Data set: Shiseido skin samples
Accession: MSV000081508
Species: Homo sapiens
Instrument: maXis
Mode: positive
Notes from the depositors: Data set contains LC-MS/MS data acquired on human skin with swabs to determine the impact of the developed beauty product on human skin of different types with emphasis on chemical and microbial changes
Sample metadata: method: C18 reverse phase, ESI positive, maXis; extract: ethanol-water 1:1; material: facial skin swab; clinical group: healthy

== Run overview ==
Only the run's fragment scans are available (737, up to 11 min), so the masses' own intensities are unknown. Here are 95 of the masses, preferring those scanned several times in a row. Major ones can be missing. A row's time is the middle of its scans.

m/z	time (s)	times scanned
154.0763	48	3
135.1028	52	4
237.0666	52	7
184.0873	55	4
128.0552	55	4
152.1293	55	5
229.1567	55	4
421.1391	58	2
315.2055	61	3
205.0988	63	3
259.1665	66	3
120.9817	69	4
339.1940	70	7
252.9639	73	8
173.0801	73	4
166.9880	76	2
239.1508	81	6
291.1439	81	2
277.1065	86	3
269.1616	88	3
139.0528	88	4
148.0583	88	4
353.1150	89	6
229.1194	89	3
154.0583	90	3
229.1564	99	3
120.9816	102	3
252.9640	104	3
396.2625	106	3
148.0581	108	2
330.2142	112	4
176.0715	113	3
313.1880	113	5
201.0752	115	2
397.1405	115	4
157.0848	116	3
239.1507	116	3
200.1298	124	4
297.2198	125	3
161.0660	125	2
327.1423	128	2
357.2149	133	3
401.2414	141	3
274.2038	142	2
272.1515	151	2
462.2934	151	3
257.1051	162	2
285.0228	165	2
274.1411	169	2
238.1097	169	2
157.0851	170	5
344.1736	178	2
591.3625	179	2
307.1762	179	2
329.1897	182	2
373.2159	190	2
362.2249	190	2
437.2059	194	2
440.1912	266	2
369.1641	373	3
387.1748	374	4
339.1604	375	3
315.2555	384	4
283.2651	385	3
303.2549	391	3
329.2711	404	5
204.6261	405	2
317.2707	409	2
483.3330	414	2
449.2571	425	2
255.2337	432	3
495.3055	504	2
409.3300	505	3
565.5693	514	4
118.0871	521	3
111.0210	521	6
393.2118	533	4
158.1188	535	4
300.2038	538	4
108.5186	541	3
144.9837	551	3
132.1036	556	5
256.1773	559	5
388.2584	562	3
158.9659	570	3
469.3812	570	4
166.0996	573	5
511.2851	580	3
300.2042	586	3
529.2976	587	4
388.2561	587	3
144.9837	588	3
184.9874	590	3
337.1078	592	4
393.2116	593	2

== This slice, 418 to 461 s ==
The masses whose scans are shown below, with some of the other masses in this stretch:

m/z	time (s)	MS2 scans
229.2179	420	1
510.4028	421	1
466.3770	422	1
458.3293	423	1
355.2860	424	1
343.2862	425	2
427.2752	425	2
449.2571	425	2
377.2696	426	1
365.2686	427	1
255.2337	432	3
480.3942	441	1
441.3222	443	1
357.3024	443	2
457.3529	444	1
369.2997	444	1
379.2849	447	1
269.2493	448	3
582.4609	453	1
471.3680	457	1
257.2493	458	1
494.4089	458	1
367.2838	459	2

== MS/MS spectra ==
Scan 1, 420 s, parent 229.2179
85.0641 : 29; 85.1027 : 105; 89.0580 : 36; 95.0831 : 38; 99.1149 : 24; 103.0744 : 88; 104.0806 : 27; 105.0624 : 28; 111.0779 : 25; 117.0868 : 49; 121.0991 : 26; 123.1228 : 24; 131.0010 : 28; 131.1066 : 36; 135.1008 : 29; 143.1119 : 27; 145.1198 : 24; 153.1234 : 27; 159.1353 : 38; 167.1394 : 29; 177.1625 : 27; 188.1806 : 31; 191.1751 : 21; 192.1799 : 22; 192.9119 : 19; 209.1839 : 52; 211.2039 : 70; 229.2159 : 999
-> Best ion formula, uncertain: C14H29O2+.

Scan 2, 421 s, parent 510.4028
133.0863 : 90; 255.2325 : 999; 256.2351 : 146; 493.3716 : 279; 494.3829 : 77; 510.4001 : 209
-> Tentatively CCCCCCCCCCCCCC(=O)OCCOCCOCCOCCOCCOCCO or a related isomer (C26H52O8, [M+NH4]+). Estimated probability 0.59. Likely class: Fatty Acyls.
Peak formulas, by exact mass:
- m/z 133.0863 C6H13O3+
- m/z 255.2325 C16H31O2+
- m/z 493.3716 C26H53O8+
- m/z 510.4001 C26H56NO8+ precursor

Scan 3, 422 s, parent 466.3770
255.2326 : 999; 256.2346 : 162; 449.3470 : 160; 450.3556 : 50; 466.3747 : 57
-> Tentatively CCCCCCCCCCCCCC(=O)OCCOCCOCCOCCOCCO or a related isomer (C24H48O7, [M+NH4]+). Estimated probability 0.65. Likely class: Fatty Acyls.
Peak formulas, by exact mass:
- m/z 255.2326 C16H31O2+
- m/z 449.3470 C24H49O7+
- m/z 466.3747 C24H52NO7+ precursor

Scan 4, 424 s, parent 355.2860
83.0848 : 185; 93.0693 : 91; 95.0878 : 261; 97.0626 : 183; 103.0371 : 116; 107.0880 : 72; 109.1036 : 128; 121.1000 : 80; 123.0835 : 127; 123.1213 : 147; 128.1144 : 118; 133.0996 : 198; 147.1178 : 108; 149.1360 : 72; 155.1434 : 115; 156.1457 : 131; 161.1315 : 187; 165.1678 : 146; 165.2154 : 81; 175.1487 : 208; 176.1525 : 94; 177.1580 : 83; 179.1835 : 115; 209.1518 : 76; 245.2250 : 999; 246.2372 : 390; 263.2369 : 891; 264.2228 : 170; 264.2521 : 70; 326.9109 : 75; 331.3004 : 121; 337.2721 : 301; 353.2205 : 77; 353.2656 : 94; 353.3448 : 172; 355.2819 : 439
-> Ion C21H39O4+, likely [M+H]+ of C21H38O4; structure open. Estimated probability 0.78.
Peak formulas, by exact mass:
- m/z 83.0848 C6H11+
- m/z 93.0693 C7H9+
- m/z 121.1000 C9H13+
- m/z 133.0996 C10H13+
- m/z 147.1178 C11H15+
- m/z 155.1434 C10H19O+
- m/z 161.1315 C12H17+
- m/z 175.1487 C13H19+
- m/z 209.1518 C13H21O2+
- m/z 245.2250 C18H29+
- m/z 263.2369 C18H31O+
- m/z 337.2721 C21H37O3+
- m/z 355.2819 C21H39O4+ precursor

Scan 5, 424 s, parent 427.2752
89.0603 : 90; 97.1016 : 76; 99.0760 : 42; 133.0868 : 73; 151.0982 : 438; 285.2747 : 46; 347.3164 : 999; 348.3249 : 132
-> Tentatively 2-[2-(2-tetradecoxyethoxy)ethoxy]ethyl hydrogen sulfate, CCCCCCCCCCCCCCOCCOCCOCCOS(=O)(=O)O or a related isomer (C20H42O7S, [M+H]+). Estimated probability 0.60. Likely class: Organic sulfuric acids and derivatives.
Peak formulas, by exact mass:
- m/z 89.0603 C4H9O2+
- m/z 97.1016 C7H13+
- m/z 133.0868 C6H13O3+
- m/z 151.0982 C6H15O4+
- m/z 347.3164 C20H43O4+

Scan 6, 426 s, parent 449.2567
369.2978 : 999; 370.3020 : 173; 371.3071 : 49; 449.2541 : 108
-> Appears at about the same time as scan 5, and together they fit one molecule, C20H42O7S, as [M+H]+ there and [M+Na]+ here. Likely 2-[2-(2-tetradecoxyethoxy)ethoxy]ethyl hydrogen sulfate, CCCCCCCCCCCCCCOCCOCCOCCOS(=O)(=O)O or a close isomer (C20H42O7S, [M+Na]+). Estimated probability 0.78. Likely class: Organic sulfuric acids and derivatives.
Peak formulas, by exact mass:
- m/z 369.2978 C20H42NaO4+
- m/z 449.2541 C20H42NaO7S+ precursor

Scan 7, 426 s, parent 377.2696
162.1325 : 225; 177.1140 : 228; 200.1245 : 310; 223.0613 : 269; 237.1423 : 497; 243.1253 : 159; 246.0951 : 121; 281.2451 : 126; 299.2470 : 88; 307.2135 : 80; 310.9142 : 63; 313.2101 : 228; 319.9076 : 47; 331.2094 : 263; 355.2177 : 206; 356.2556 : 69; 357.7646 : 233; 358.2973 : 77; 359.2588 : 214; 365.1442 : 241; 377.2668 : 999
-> Elutes with scan 4, and together they fit one molecule, C21H38O4, as [M+H]+ there and [M+Na]+ here. So this ion is probably C21H38NaO4+.

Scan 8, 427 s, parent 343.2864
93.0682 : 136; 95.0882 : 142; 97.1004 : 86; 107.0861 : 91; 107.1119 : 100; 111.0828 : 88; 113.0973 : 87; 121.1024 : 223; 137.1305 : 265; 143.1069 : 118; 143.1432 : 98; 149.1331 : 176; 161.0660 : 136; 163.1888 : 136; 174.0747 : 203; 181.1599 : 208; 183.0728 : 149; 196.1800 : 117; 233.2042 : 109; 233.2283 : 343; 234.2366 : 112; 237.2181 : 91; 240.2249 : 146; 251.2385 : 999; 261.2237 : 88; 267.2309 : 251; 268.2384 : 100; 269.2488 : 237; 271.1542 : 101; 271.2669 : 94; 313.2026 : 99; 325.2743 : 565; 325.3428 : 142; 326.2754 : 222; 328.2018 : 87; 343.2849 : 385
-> Best ion formula, uncertain: C20H39O4+. Estimated probability 0.79.
Peak formulas, by exact mass:
- m/z 93.0682 C7H9+
- m/z 97.1004 C7H13+
- m/z 107.0861 C8H11+
- m/z 113.0973 C7H13O+
- m/z 121.1024 C9H13+
- m/z 143.1069 C8H15O2+
- m/z 143.1432 C9H19O+
- m/z 149.1331 C11H17+
- m/z 181.1599 C12H21O+
- m/z 233.2283 C17H29+
- m/z 251.2385 C17H31O+
- m/z 261.2237 C18H29O+
- m/z 267.2309 C17H31O2+
- m/z 269.2488 C17H33O2+
- m/z 325.2743 C20H37O3+
- m/z 343.2849 C20H39O4+ precursor

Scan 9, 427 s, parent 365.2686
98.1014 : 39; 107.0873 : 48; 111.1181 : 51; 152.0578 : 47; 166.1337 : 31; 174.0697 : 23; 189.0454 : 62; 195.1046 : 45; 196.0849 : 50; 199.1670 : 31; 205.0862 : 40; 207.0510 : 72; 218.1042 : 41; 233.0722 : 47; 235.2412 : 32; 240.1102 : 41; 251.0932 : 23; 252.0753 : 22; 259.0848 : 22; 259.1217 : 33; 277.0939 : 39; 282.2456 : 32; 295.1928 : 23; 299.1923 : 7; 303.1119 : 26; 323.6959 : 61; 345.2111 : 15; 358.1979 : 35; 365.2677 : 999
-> Best ion formula, uncertain: C20H38NaO4+. This ion alone may not settle the call.

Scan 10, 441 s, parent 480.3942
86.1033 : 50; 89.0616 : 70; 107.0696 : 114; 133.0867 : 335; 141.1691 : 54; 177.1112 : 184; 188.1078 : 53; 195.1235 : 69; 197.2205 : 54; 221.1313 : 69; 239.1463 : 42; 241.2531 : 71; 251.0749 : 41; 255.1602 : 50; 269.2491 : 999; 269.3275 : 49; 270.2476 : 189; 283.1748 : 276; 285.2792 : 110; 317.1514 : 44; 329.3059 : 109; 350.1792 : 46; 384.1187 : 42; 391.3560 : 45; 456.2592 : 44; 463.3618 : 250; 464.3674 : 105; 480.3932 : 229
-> Small ions: 107.0696 C4H11O3+, 89.0616 C4H9O2+.

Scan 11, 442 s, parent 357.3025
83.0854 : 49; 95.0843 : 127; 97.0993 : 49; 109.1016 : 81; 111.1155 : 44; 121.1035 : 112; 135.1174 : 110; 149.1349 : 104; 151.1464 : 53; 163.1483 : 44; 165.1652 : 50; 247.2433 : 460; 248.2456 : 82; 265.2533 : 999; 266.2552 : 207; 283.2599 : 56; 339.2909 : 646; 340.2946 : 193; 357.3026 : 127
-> C21H40O4, [M+H]+: MG 18:1 or an isomer (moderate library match). Class: monoacylglycerol.
Peak formulas, by exact mass:
- m/z 83.0854 C6H11+
- m/z 95.0843 C7H11+
- m/z 109.1016 C8H13+
- m/z 111.1155 C8H15+
- m/z 135.1174 C10H15+
- m/z 151.1464 C11H19+
- m/z 163.1483 C12H19+
- m/z 165.1652 C12H21+
- m/z 247.2433 C18H31+
- m/z 265.2533 C18H33O+
- m/z 339.2909 C21H39O3+
- m/z 357.3026 C21H41O4+ precursor

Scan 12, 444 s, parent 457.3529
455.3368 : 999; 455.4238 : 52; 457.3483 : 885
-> Best ion formula, uncertain: C26H49O6+. This scan alone may not settle the call.

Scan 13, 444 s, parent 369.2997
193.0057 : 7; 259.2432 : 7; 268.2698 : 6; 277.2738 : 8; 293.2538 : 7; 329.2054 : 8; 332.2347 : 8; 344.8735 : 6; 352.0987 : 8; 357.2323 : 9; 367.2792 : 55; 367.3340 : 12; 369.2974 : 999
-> Best ion formula, uncertain: C22H41O4+. This scan alone may not settle the call.

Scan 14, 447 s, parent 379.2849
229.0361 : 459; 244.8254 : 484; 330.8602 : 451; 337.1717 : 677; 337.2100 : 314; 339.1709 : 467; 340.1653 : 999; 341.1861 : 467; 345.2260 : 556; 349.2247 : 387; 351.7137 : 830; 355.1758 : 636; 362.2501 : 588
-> Appears at about the same time as scan 11, and together they fit one molecule, C21H40O4, as [M+H]+ there and [M+Na]+ here. That would make the ion C21H40NaO4+.

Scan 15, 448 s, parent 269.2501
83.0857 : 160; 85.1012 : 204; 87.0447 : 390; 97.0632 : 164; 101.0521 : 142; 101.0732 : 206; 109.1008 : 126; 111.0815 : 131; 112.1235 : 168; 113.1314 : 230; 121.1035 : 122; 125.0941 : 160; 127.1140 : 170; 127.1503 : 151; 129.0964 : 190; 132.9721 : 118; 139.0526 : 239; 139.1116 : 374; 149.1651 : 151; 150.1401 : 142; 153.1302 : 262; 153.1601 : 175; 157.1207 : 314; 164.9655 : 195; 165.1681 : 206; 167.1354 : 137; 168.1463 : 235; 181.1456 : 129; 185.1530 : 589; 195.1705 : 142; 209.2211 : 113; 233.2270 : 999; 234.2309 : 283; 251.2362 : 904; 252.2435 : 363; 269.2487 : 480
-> Best ion formula, uncertain: C17H33O2+. Estimated probability 0.55.
Peak formulas, by exact mass:
- m/z 83.0857 C6H11+
- m/z 85.1012 C6H13+
- m/z 87.0447 C4H7O2+
- m/z 97.0632 C6H9O+
- m/z 109.1008 C8H13+
- m/z 111.0815 C7H11O+
- m/z 113.1314 C8H17+
- m/z 139.1116 C9H15O+
- m/z 157.1207 C9H17O2+
- m/z 185.1530 C11H21O2+
- m/z 233.2270 C17H29+
- m/z 251.2362 C17H31O+
- m/z 269.2487 C17H33O2+ precursor

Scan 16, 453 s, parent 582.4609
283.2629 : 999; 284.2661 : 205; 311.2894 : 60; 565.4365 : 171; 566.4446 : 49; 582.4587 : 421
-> Likely CCCCCCCCCCCCCCCC(=O)OCCOCCOCCOCCOCCOCCOCCO or a close isomer (C30H60O9, [M+NH4]+). Estimated probability 0.73. Likely class: Fatty Acyls.
Peak formulas, by exact mass:
- m/z 283.2629 C18H35O2+
- m/z 565.4365 C30H61O9+
- m/z 582.4587 C30H64NO9+ precursor

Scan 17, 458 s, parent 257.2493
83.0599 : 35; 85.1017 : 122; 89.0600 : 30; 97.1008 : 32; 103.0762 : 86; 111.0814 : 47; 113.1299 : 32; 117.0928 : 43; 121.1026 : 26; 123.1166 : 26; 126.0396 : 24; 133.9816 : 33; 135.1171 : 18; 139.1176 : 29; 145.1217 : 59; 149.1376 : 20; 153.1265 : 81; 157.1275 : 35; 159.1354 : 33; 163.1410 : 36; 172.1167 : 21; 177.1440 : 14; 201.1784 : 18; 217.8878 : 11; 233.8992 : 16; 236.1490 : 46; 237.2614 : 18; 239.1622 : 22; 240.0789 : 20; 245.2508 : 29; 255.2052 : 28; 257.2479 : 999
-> Best ion formula, uncertain: C16H33O2+.

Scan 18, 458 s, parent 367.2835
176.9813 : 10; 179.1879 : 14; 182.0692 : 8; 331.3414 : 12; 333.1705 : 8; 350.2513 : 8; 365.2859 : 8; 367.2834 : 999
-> Ion formula C20H40NaO4+; adduct and structure open. This ion alone may not settle the call.

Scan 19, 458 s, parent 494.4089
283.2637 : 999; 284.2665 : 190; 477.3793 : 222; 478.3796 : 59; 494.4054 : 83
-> Ion formula C26H56NO7+; adduct and structure open. Some main peaks are unassigned, so the spectrum may be mixed.

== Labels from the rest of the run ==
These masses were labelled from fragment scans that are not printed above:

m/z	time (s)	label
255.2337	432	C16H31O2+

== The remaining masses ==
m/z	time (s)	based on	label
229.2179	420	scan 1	tentatively C14H29O2+
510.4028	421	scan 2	tentatively CCCCCCCCCCCCCC(=O)OCCOCCOCCOCCOCCOCCO or an isomer, C26H52O8 [M+NH4]+, usually a lab contaminant
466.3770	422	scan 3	tentatively CCCCCCCCCCCCCC(=O)OCCOCCOCCOCCOCCO or an isomer, C24H48O7 [M+NH4]+, usually a lab contaminant
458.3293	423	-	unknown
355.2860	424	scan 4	probably C21H38O4 [M+H]+
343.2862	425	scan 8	tentatively C20H39O4+
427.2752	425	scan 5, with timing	probably [M+H]+ of the molecule that gives 449.2571 (C20H42O7S), usually a lab contaminant
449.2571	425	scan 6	likely 2-[2-(2-tetradecoxyethoxy)ethoxy]ethyl hydrogen sulfate or an isomer, C20H42O7S [M+Na]+, usually a lab contaminant
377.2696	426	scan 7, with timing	probably [M+Na]+ of the molecule that gives 355.2860 (C21H38O4)
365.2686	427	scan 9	tentatively C20H38NaO4+
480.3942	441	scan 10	unknown
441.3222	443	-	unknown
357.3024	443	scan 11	tentatively MG 18:1 or an isomer, C21H40O4 [M+H]+
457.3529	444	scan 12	tentatively C26H49O6+
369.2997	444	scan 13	tentatively C22H41O4+
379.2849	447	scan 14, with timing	probably [M+Na]+ of the molecule that gives 357.3024 (tentatively MG 18:1 or an isomer)
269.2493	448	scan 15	tentatively C17H33O2+
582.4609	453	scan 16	likely CCCCCCCCCCCCCCCC(=O)OCCOCCOCCOCCOCCOCCOCCO or an isomer, C30H60O9 [M+NH4]+, usually a lab contaminant
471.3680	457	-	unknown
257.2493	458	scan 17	tentatively C16H33O2+
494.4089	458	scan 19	probably C26H56NO7+ (the spectrum may be mixed)
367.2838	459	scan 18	probably C20H40NaO4+

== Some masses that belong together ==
- At 424 s, 2 masses probably come from one molecule, C21H38O4: 355.2860 [M+H]+ and 377.2696 [M+Na]+.
- At 425 s, 2 masses probably come from one molecule, likely 2-[2-(2-tetradecoxyethoxy)ethoxy]ethyl hydrogen sulfate or an isomer (C20H42O7S), usually a lab contaminant: 449.2571 [M+Na]+ and 427.2752 [M+H]+.
- At 443 s, 2 masses probably come from one molecule, tentatively MG 18:1 or an isomer (C21H40O4): 357.3024 [M+H]+ and 379.2849 [M+Na]+.